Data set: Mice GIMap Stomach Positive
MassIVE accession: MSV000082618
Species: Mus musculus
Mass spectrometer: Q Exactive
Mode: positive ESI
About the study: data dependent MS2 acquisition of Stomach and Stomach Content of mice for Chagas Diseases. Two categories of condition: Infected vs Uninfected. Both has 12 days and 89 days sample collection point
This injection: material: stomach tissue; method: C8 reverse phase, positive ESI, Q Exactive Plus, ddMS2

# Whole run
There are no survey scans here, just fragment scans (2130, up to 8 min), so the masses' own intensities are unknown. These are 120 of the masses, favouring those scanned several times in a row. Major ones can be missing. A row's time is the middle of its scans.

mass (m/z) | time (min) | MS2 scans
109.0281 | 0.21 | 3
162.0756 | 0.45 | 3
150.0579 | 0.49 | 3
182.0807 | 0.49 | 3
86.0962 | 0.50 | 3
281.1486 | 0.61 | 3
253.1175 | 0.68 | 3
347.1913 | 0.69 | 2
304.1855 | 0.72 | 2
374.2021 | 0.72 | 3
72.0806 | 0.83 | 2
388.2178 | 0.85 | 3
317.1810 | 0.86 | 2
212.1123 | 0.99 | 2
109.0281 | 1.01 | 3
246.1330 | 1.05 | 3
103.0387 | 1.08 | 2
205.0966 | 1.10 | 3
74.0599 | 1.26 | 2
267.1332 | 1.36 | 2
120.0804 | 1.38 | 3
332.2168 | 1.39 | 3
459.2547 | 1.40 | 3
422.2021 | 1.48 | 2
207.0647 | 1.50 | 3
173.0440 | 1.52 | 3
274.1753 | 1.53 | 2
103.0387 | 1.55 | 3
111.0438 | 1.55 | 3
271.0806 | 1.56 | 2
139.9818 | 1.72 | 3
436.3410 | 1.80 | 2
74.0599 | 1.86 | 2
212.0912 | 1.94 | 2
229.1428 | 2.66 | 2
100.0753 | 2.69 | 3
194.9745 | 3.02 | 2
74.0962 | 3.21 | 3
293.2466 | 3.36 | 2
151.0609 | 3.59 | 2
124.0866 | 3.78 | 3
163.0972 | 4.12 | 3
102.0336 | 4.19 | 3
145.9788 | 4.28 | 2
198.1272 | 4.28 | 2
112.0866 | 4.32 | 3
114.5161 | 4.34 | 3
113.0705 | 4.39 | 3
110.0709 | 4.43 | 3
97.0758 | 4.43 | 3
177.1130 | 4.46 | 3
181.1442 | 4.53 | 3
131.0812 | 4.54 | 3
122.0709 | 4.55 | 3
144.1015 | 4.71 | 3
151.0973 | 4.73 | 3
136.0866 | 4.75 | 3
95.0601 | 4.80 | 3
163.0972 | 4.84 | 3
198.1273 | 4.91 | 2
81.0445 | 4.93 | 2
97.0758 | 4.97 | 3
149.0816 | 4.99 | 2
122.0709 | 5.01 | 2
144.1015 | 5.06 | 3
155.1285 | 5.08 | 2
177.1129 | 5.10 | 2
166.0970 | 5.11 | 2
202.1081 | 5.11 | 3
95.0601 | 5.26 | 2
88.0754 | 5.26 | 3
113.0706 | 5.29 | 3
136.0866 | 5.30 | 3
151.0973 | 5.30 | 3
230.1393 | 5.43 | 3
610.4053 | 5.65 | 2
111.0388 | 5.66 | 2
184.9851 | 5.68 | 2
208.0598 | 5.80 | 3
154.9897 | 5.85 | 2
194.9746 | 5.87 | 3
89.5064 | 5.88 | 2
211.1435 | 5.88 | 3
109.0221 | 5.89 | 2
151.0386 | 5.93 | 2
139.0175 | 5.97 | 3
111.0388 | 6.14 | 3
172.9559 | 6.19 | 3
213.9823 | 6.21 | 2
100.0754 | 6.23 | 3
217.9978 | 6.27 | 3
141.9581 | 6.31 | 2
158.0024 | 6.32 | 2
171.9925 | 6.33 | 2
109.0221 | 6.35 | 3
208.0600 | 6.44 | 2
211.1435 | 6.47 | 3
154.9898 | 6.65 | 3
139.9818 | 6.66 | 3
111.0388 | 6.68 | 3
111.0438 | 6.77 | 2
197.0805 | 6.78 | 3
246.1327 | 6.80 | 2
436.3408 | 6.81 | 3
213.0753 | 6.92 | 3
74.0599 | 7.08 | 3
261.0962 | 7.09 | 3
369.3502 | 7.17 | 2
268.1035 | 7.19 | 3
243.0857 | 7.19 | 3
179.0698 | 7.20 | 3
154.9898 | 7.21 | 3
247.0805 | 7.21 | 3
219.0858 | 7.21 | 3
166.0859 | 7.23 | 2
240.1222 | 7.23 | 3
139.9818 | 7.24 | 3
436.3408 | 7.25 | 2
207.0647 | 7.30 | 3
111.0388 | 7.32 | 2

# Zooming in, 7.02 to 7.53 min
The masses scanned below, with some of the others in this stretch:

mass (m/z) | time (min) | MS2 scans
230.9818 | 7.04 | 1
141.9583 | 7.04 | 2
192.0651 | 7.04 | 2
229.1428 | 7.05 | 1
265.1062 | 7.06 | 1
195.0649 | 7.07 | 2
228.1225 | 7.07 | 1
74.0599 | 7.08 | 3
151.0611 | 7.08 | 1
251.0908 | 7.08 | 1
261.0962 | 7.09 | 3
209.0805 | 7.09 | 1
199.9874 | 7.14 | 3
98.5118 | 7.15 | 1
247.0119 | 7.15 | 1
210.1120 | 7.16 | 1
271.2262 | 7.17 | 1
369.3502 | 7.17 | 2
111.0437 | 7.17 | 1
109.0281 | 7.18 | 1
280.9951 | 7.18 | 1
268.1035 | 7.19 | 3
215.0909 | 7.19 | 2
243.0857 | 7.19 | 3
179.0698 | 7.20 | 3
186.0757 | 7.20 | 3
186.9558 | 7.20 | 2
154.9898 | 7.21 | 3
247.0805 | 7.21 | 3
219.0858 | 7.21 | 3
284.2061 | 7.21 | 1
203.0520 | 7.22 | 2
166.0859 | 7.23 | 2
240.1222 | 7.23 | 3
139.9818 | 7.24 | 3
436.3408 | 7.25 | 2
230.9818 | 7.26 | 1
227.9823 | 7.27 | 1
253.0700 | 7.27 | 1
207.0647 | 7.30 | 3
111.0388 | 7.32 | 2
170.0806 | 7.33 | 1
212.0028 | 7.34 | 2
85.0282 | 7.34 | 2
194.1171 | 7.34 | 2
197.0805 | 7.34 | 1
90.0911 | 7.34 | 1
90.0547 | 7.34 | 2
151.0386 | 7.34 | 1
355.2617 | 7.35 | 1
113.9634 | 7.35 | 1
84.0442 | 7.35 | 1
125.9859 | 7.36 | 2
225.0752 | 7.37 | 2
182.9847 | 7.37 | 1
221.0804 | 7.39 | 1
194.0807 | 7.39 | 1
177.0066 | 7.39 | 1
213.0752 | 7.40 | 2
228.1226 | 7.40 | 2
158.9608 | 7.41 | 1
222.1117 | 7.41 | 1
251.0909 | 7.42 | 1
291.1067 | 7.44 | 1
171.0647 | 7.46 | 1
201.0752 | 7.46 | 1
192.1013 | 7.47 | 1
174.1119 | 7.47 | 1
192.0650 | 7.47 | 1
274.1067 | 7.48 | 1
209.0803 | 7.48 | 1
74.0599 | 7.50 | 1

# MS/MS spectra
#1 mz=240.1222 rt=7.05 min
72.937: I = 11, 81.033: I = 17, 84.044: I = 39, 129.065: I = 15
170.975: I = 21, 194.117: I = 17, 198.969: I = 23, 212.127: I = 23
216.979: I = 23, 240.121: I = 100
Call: Tentative composition C12H18NO4+.
Peaks: 81.033 C5H5O+; 84.044 C4H6NO+; 194.117 C11H16NO2+; 212.127 C11H18NO3+; 240.121 C12H18NO4+ precursor

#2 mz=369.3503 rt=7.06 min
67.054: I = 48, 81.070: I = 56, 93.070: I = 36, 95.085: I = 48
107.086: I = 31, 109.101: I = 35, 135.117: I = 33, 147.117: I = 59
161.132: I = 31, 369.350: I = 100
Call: Ion formula C27H45+; adduct and structure open.
Peaks: 67.054 C5H7+; 81.070 C6H9+; 93.070 C7H9+; 95.085 C7H11+; 107.086 C8H11+; 109.101 C8H13+; 135.117 C10H15+; 147.117 C11H15+; 161.132 C12H17+; 369.350 C27H45+ precursor

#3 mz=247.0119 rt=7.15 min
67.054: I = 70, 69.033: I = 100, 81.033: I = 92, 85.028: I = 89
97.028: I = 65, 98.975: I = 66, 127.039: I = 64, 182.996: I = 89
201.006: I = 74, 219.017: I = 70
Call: Mass differences fit CO to 219.017, CH2O2 to 201.006, CH2O2 + H2O to 182.996. Small ions: 127.039 C6H7O3+, 97.028 C5H5O2+, 85.028 C4H5O2+, 81.033 C5H5O+, 69.033 C4H5O+, 67.054 C5H7+. Formula: undetermined. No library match.

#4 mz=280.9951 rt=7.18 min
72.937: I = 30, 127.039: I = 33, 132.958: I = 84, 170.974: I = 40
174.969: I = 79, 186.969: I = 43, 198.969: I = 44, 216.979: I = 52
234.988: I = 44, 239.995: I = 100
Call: Mass differences fit CH2O2 + H2O to 216.979. Small ions: 127.039 C6H7O3+. Formula: undetermined. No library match.

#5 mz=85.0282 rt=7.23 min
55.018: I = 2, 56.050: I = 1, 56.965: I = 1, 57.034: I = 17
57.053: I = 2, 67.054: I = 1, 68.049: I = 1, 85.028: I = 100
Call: Ion formula C4H5O2+; adduct and structure open.
Peaks: 55.018 C3H3O+; 57.034 C3H5O+; 85.028 C4H5O2+ precursor

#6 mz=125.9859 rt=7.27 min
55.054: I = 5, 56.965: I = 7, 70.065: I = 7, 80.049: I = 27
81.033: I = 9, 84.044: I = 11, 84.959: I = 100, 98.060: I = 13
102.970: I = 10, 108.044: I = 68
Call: Likely calcium adduct ion: CaC3H4NO2+.

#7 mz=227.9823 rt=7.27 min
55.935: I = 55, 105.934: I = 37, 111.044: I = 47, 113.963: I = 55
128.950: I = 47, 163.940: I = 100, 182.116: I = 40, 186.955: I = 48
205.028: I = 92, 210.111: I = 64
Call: Likely iron adduct ion: FeC6H8N2O4+.

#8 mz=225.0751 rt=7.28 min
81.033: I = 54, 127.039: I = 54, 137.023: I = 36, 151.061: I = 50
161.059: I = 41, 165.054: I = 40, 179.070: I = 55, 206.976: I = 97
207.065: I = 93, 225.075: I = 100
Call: Ion formula C11H13O5+; adduct and structure open.
Peaks: 81.033 C5H5O+; 127.039 C6H7O3+; 137.023 C7H5O3+; 161.059 C10H9O2+; 165.054 C9H9O3+; 179.070 C10H11O3+; 207.065 C11H11O4+; 225.075 C11H13O5+ precursor

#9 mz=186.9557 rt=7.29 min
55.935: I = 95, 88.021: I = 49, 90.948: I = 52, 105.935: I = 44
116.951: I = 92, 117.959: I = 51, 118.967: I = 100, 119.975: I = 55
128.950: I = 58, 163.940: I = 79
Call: Reads as inorganic or metal-containing ion.

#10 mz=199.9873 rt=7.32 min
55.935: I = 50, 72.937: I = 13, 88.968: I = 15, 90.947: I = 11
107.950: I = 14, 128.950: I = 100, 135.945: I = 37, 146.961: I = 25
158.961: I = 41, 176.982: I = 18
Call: Reads as inorganic or metal-containing ion.

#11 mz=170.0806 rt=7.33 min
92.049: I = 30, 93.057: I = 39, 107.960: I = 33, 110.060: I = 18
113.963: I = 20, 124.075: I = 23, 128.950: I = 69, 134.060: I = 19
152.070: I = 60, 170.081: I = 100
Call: Ion formula C8H12NO3+; adduct and structure open.
Peaks: 92.049 C6H6N+; 93.057 C6H7N+•; 110.060 C6H8NO+; 124.075 C7H10NO+; 134.060 C8H8NO+; 152.070 C8H10NO2+; 170.081 C8H12NO3+ precursor

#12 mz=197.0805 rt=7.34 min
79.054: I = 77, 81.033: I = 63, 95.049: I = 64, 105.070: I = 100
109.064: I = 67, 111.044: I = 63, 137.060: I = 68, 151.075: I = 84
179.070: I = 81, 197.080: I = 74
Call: Mass differences fit H2O to 179.070, CH2O2 to 151.075, C2H4O2 to 137.060. Small ions: 151.075 C9H11O2+, 137.060 C8H9O2+, 111.044 C6H7O2+, 109.064 C7H9O+, 105.070 C8H9+, 95.049 C6H7O+, 81.033 C5H5O+, 79.054 C6H7+. Formula: undetermined. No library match.

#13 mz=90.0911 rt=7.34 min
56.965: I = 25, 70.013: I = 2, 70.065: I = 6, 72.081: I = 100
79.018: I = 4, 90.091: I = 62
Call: [M+H]+ of C4H11NO; a weak lead is Dimethylethanolamine, CN(C)CCO or something close to it. Class: Organonitrogen compounds.
Ranked candidates for C4H11NO [M+H]+: 49% Dimethylethanolamine, CN(C)CCO; 51% not listed
Peaks: 72.081 C4H10N+; 90.091 C4H12NO+ precursor

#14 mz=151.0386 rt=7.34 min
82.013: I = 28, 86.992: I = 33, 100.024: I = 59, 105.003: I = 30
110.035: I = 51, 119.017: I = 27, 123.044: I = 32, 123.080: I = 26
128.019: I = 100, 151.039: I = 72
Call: Ion formula C8H7O3+; adduct and structure open. Possibly formed in the source.

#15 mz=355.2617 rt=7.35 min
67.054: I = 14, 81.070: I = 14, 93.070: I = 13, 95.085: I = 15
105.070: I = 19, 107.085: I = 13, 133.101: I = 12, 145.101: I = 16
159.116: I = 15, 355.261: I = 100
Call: Small ions: 159.116 C12H15+, 145.101 C11H13+, 133.101 C10H13+, 107.085 C8H11+, 105.070 C8H9+, 95.085 C7H11+, 93.070 C7H9+, 81.070 C6H9+, 67.054 C5H7+. Formula: undetermined. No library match.

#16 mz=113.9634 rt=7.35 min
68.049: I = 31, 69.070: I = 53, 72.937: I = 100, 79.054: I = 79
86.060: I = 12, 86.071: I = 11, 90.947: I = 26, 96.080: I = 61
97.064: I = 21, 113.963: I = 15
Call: Likely iron adduct ion: FeC2H4NO+.

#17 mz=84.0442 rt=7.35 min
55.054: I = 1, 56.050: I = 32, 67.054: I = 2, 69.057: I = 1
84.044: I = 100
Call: Ion C4H6NO+, likely [M+H]+ of C4H5NO; structure open.
Peaks: 56.050 C3H6N+; 84.044 C4H6NO+ precursor

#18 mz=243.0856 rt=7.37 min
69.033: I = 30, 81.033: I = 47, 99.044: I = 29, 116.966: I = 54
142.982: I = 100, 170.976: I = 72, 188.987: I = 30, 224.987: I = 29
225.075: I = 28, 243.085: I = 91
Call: Mass differences fit H2O to 225.075, C6H10O5 to 81.033. Small ions: 99.044 C5H7O2+, 81.033 C5H5O+, 69.033 C4H5O+. Formula: undetermined. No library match.

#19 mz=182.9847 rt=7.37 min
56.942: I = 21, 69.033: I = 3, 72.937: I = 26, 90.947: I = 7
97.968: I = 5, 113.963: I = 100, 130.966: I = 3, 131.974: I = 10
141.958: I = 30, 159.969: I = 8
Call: Reads as inorganic or metal-containing ion.

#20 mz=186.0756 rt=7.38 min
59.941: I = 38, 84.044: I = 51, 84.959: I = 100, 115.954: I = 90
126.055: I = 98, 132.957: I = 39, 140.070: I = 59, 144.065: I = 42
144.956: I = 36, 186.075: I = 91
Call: Ion formula C8H12NO4+; adduct and structure open.

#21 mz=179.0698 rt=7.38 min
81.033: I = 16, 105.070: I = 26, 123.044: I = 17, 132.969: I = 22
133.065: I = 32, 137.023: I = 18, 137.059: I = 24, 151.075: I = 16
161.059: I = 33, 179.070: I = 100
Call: Ion formula C10H11O3+; adduct and structure open.
Peaks: 81.033 C5H5O+; 105.070 C8H9+; 123.044 C7H7O2+; 133.065 C9H9O+; 137.023 C7H5O3+; 137.059 C8H9O2+; 151.075 C9H11O2+; 161.059 C10H9O2+; 179.070 C10H11O3+ precursor

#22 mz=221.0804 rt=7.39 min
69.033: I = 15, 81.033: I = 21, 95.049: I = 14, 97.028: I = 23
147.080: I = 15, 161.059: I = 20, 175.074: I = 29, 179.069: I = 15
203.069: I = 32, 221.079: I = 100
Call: Ion formula C12H13O4+; adduct and structure open.
Peaks: 69.033 C4H5O+; 81.033 C5H5O+; 95.049 C6H7O+; 97.028 C5H5O2+; 147.080 C10H11O+; 161.059 C10H9O2+; 175.074 C11H11O2+; 179.069 C10H11O3+; 203.069 C12H11O3+; 221.079 C12H13O4+ precursor

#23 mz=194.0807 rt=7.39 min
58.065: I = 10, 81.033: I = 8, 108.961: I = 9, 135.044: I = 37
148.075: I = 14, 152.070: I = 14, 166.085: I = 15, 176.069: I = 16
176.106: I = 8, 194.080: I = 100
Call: Ion formula C10H12NO3+; adduct and structure open.
Peaks: 58.065 C3H8N+; 81.033 C5H5O+; 135.044 C8H7O2+; 148.075 C9H10NO+; 152.070 C8H10NO2+; 166.085 C9H12NO2+; 176.069 C10H10NO2+; 194.080 C10H12NO3+ precursor

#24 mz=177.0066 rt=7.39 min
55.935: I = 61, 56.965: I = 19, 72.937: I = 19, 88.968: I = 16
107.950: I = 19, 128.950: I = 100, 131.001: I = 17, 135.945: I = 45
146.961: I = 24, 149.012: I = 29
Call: Reads as inorganic or metal-containing ion.

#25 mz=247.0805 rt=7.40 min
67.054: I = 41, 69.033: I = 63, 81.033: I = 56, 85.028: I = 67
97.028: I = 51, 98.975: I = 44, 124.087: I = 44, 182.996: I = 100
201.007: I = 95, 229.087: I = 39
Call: Mass differences fit C6H10O5 to 85.028. Small ions: 124.087 C6H10N3+, 97.028 C5H5O2+, 85.028 C4H5O2+, 81.033 C5H5O+, 69.033 C4H5O+, 67.054 C5H7+. Formula: undetermined. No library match.

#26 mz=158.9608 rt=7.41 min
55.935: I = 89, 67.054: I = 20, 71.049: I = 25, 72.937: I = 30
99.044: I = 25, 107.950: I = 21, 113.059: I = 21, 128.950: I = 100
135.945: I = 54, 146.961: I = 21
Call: Reads as inorganic or metal-containing ion.

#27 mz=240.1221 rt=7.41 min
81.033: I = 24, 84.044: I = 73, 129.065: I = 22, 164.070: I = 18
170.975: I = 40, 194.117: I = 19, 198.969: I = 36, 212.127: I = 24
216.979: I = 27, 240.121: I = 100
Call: Tentative composition C12H18NO4+.

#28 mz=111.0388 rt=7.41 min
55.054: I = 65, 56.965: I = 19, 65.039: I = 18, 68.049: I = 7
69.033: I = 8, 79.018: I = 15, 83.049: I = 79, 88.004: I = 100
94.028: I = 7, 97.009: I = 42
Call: Formula: undetermined. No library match.

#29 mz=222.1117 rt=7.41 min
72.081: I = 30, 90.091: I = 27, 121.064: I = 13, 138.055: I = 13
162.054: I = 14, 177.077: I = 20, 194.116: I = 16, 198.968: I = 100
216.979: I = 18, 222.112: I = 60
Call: Ion formula C12H16NO3+; adduct and structure open.
Ranked candidates: 6% C=CCC12C(O)OCC13CCCN3C(=O)C2O as [M+H-H2O]+; 4% CCC(C)C1C(=O)OCc2ccc(C=O)n21 as [M+H]+; 90% not listed
Peaks: 72.081 C4H10N+; 90.091 C4H12NO+; 121.064 C8H9O+; 138.055 C7H8NO2+; 162.054 C9H8NO2+; 177.077 C10H11NO2+•; 194.116 C11H16NO2+; 222.112 C12H16NO3+ precursor

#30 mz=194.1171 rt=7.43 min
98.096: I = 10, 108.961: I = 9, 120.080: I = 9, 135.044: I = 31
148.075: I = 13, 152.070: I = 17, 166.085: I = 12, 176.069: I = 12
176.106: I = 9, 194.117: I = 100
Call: Ion formula C11H16NO2+; adduct and structure open.
Peaks: 98.096 C6H12N+; 120.080 C8H10N+; 135.044 C8H7O2+; 148.075 C9H10NO+; 152.070 C8H10NO2+; 166.085 C9H12NO2+; 176.106 C11H14NO+; 194.117 C11H16NO2+ precursor

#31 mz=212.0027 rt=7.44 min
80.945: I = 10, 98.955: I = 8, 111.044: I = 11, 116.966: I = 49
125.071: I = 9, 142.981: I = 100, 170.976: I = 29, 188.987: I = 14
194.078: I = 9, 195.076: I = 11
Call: Formula: undetermined. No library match.

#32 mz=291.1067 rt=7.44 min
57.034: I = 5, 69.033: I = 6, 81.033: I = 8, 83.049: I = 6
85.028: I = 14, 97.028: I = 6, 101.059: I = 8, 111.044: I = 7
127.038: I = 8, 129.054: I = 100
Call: [M+H]+ of C12H18O8; a weak lead is 2,5-dimethyl-4-hydroxy-3(2H)-furanone beta-glucopyranoside, CC1=C(OC2OC(CO)C(O)C(O)C2O)C(=O)C(C)O1 or something close to it. Class: Organooxygen compounds.
Ranked candidates for C12H18O8 [M+H]+: 45% 2,5-dimethyl-4-hydroxy-3(2H)-furanone beta-glucopyranoside, CC1=C(OC2OC(CO)C(O)C(O)C2O)C(=O)C(C)O1; 7% CC1=C(OC2OC(CO)C(O)C(O)C2O)C(=O)OC1C; 4% CC1=C(OC2OC(CO)C(O)C(O)C2O)OC(C)C1=O; 44% not listed
Peaks: 57.034 C3H5O+; 69.033 C4H5O+; 81.033 C5H5O+; 83.049 C5H7O+; 85.028 C4H5O2+; 97.028 C5H5O2+; 101.059 C5H9O2+; 111.044 C6H7O2+; 127.038 C6H7O3+; 129.054 C6H9O3+

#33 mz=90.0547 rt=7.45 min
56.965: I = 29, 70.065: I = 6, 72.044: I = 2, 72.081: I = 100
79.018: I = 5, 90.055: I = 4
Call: Ion formula C3H8NO2+; adduct and structure open. Much of the strong signal is not assigned to this ion.

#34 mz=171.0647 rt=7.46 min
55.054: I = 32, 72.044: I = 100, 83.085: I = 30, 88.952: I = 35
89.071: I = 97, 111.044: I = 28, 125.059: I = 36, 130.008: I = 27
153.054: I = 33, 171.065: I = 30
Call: Ion formula C8H11O4+; adduct and structure open.

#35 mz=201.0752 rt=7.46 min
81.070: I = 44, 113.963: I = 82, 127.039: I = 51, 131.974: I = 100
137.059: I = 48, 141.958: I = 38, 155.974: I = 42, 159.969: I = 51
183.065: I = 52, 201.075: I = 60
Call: Mass differences fit H2O to 183.065, CH2O2 + H2O to 137.059. Small ions: 137.059 C8H9O2+, 127.039 C6H7O3+, 81.070 C6H9+. Formula: undetermined. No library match.

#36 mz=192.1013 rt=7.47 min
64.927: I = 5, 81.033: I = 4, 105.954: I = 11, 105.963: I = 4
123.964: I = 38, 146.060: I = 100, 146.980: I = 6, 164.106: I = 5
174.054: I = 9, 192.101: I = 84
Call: Ion formula C11H14NO2+; adduct and structure open.
Peaks: 81.033 C5H5O+; 146.060 C9H8NO+; 164.106 C10H14NO+; 192.101 C11H14NO2+ precursor

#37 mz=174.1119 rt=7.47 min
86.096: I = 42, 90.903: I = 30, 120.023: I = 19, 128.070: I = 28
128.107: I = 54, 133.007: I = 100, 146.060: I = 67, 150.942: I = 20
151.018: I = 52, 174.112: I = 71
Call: Ion C8H16NO3+, likely [M+H]+ of C8H15NO3; structure open. Much of the strong signal is not assigned to this ion.

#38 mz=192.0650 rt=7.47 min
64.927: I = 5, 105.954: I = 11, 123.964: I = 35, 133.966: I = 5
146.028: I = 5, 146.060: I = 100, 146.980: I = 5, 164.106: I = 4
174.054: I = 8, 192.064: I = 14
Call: Ion C10H10NO3+, likely [M+H]+ of C10H9NO3; structure open.
Ranked candidates for C10H9NO3 [M+H]+: 19% (2-oxo-2,3-dihydro-1H-indol-3-yl)acetic acid, O=C(O)CC1C(O)=Nc2ccccc21; 3% 5-hydroxyindole-3-acetic acid, O=C(O)Cc1c[nH]c2ccc(O)cc12; 78% not listed
Peaks: 146.060 C9H8NO+; 174.054 C10H8NO2+; 192.064 C10H10NO3+ precursor

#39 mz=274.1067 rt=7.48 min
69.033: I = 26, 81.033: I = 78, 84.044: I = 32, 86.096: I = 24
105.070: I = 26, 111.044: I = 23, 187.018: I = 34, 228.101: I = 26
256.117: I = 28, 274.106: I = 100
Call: Ion formula C15H16NO4+; adduct and structure open.
Peaks: 69.033 C4H5O+; 81.033 C5H5O+; 84.044 C4H6NO+; 105.070 C8H9+; 111.044 C6H7O2+; 228.101 C14H14NO2+; 274.106 C15H16NO4+ precursor

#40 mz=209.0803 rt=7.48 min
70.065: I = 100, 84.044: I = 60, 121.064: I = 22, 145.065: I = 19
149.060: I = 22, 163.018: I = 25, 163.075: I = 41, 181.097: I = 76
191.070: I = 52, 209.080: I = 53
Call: Mass differences fit H2O to 191.070, CH2O2 to 163.075, C2H4O2 to 149.060, CH2O2 + H2O to 145.065. Small ions: 121.064 C8H9O+, 84.044 C4H6NO+, 70.065 C4H8N+. Commonly read as 84.044 (glutamate or glutamine fragment), 70.065 (proline immonium), though other structures fit. Formula: undetermined. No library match.

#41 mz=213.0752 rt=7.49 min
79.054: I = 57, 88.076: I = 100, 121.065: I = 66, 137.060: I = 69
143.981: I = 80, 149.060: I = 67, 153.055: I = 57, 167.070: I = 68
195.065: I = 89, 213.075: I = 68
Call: Mass differences fit H2O to 195.065, CH2O2 to 167.070, C2H4O2 to 153.055, CH2O2 + H2O to 149.060. Small ions: 167.070 C9H11O3+, 153.055 C8H9O3+, 137.060 C8H9O2+, 121.065 C8H9O+, 79.054 C6H7+. Formula: undetermined. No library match.

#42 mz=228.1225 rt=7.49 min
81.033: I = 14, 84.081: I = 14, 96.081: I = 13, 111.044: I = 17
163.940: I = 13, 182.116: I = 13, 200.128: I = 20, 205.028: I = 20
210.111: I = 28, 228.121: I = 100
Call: Ion formula C11H18NO4+; adduct and structure open.
Peaks: 81.033 C5H5O+; 84.081 C5H10N+; 96.081 C6H10N+; 111.044 C6H7O2+; 182.116 C10H16NO2+; 200.128 C10H18NO3+; 210.111 C11H16NO3+; 228.121 C11H18NO4+ precursor

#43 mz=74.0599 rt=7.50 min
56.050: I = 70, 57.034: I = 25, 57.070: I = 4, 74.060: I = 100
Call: Tentatively Aminoacetone, CC(=O)CN (C3H7NO, [M+H]+).
Ranked candidates for C3H7NO [M+H]+: 52% Aminoacetone, CC(=O)CN; 48% not listed
Peaks: 56.050 C3H6N+; 57.034 C3H5O+; 74.060 C3H8NO+ precursor

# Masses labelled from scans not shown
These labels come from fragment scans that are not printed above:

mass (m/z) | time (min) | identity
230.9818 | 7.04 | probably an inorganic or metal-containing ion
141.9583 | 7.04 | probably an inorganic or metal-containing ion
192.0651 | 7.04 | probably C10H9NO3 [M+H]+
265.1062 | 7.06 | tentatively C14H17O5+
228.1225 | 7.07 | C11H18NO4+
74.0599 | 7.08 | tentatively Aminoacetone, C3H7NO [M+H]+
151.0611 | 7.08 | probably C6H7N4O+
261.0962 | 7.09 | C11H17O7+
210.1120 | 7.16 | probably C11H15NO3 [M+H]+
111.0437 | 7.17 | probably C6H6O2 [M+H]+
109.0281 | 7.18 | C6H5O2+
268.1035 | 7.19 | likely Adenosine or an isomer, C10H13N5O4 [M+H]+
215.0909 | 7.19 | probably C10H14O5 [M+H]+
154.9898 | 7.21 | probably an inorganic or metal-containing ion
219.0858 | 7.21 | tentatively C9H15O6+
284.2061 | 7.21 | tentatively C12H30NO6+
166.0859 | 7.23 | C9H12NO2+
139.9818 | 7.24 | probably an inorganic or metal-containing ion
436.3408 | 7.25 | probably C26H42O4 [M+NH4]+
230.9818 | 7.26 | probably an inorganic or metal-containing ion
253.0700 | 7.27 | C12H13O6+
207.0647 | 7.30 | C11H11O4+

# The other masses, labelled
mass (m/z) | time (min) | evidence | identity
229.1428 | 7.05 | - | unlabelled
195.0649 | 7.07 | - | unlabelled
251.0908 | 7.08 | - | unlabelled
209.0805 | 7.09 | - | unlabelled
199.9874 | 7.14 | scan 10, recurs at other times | probably an inorganic or metal-containing ion (perhaps background, or a peak's tail)
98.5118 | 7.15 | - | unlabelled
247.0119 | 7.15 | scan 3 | unlabelled
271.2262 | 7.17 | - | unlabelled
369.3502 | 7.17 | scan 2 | C27H45+
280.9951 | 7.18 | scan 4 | unlabelled
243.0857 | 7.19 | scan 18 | unlabelled
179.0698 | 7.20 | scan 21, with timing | probably [M+H-2H2O]+ of the molecule that gives 215.0909 (C10H14O5)
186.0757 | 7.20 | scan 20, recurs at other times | probably C8H12NO4+ (perhaps background, or a peak's tail)
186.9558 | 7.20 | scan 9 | probably an inorganic or metal-containing ion
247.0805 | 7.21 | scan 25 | unlabelled
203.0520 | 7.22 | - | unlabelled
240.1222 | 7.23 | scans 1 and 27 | tentatively C12H18NO4+
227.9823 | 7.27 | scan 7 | probably an iron adduct ion
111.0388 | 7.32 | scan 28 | unlabelled
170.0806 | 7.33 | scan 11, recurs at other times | C8H12NO3+ (perhaps background, or a peak's tail)
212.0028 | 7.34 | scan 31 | unlabelled
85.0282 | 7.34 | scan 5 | C4H5O2+
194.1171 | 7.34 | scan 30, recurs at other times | C11H16NO2+ (perhaps background, or a peak's tail)
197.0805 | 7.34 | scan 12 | unlabelled
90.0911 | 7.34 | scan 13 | tentatively Dimethylethanolamine or an isomer, C4H11NO [M+H]+
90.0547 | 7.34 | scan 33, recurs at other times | probably C3H8NO2+ (the spectrum may be mixed) (perhaps background, or a peak's tail)
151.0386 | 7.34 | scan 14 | probably C8H7O3+
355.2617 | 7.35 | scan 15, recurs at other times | unlabelled (perhaps background, or a peak's tail)
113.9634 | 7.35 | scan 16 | probably an iron adduct ion
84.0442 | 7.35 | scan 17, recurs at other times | probably C4H5NO [M+H]+ (perhaps background, or a peak's tail)
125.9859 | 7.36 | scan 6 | probably a calcium adduct ion
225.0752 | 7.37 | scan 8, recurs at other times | C11H13O5+ (perhaps background, or a peak's tail)
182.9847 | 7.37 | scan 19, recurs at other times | probably an inorganic or metal-containing ion (perhaps background, or a peak's tail)
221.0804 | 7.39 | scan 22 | C12H13O4+
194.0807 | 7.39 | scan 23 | C10H12NO3+
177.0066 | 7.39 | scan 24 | probably an inorganic or metal-containing ion
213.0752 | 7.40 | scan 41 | unlabelled
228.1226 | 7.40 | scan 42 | C11H18NO4+
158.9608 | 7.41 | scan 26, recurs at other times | probably an inorganic or metal-containing ion (perhaps background, or a peak's tail)
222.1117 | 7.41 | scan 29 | C12H16NO3+
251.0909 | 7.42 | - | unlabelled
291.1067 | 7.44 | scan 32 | tentatively 2,5-dimethyl-4-hydroxy-3(2H)-furanone beta-glucopyranoside or an isomer, C12H18O8 [M+H]+
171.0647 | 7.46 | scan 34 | probably C8H11O4+
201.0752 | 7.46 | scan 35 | unlabelled
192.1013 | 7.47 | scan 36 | C11H14NO2+
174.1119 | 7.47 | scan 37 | probably C8H15NO3 [M+H]+ (the spectrum may be mixed)
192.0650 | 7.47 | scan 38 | probably C10H9NO3 [M+H]+
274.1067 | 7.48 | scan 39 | C15H16NO4+
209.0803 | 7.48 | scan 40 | unlabelled
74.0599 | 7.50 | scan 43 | tentatively Aminoacetone, C3H7NO [M+H]+

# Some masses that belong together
- At 7.19 min, 2 masses probably come from one molecule, C10H14O5: 215.0909 [M+H]+ and 179.0698 [M+H-2H2O]+.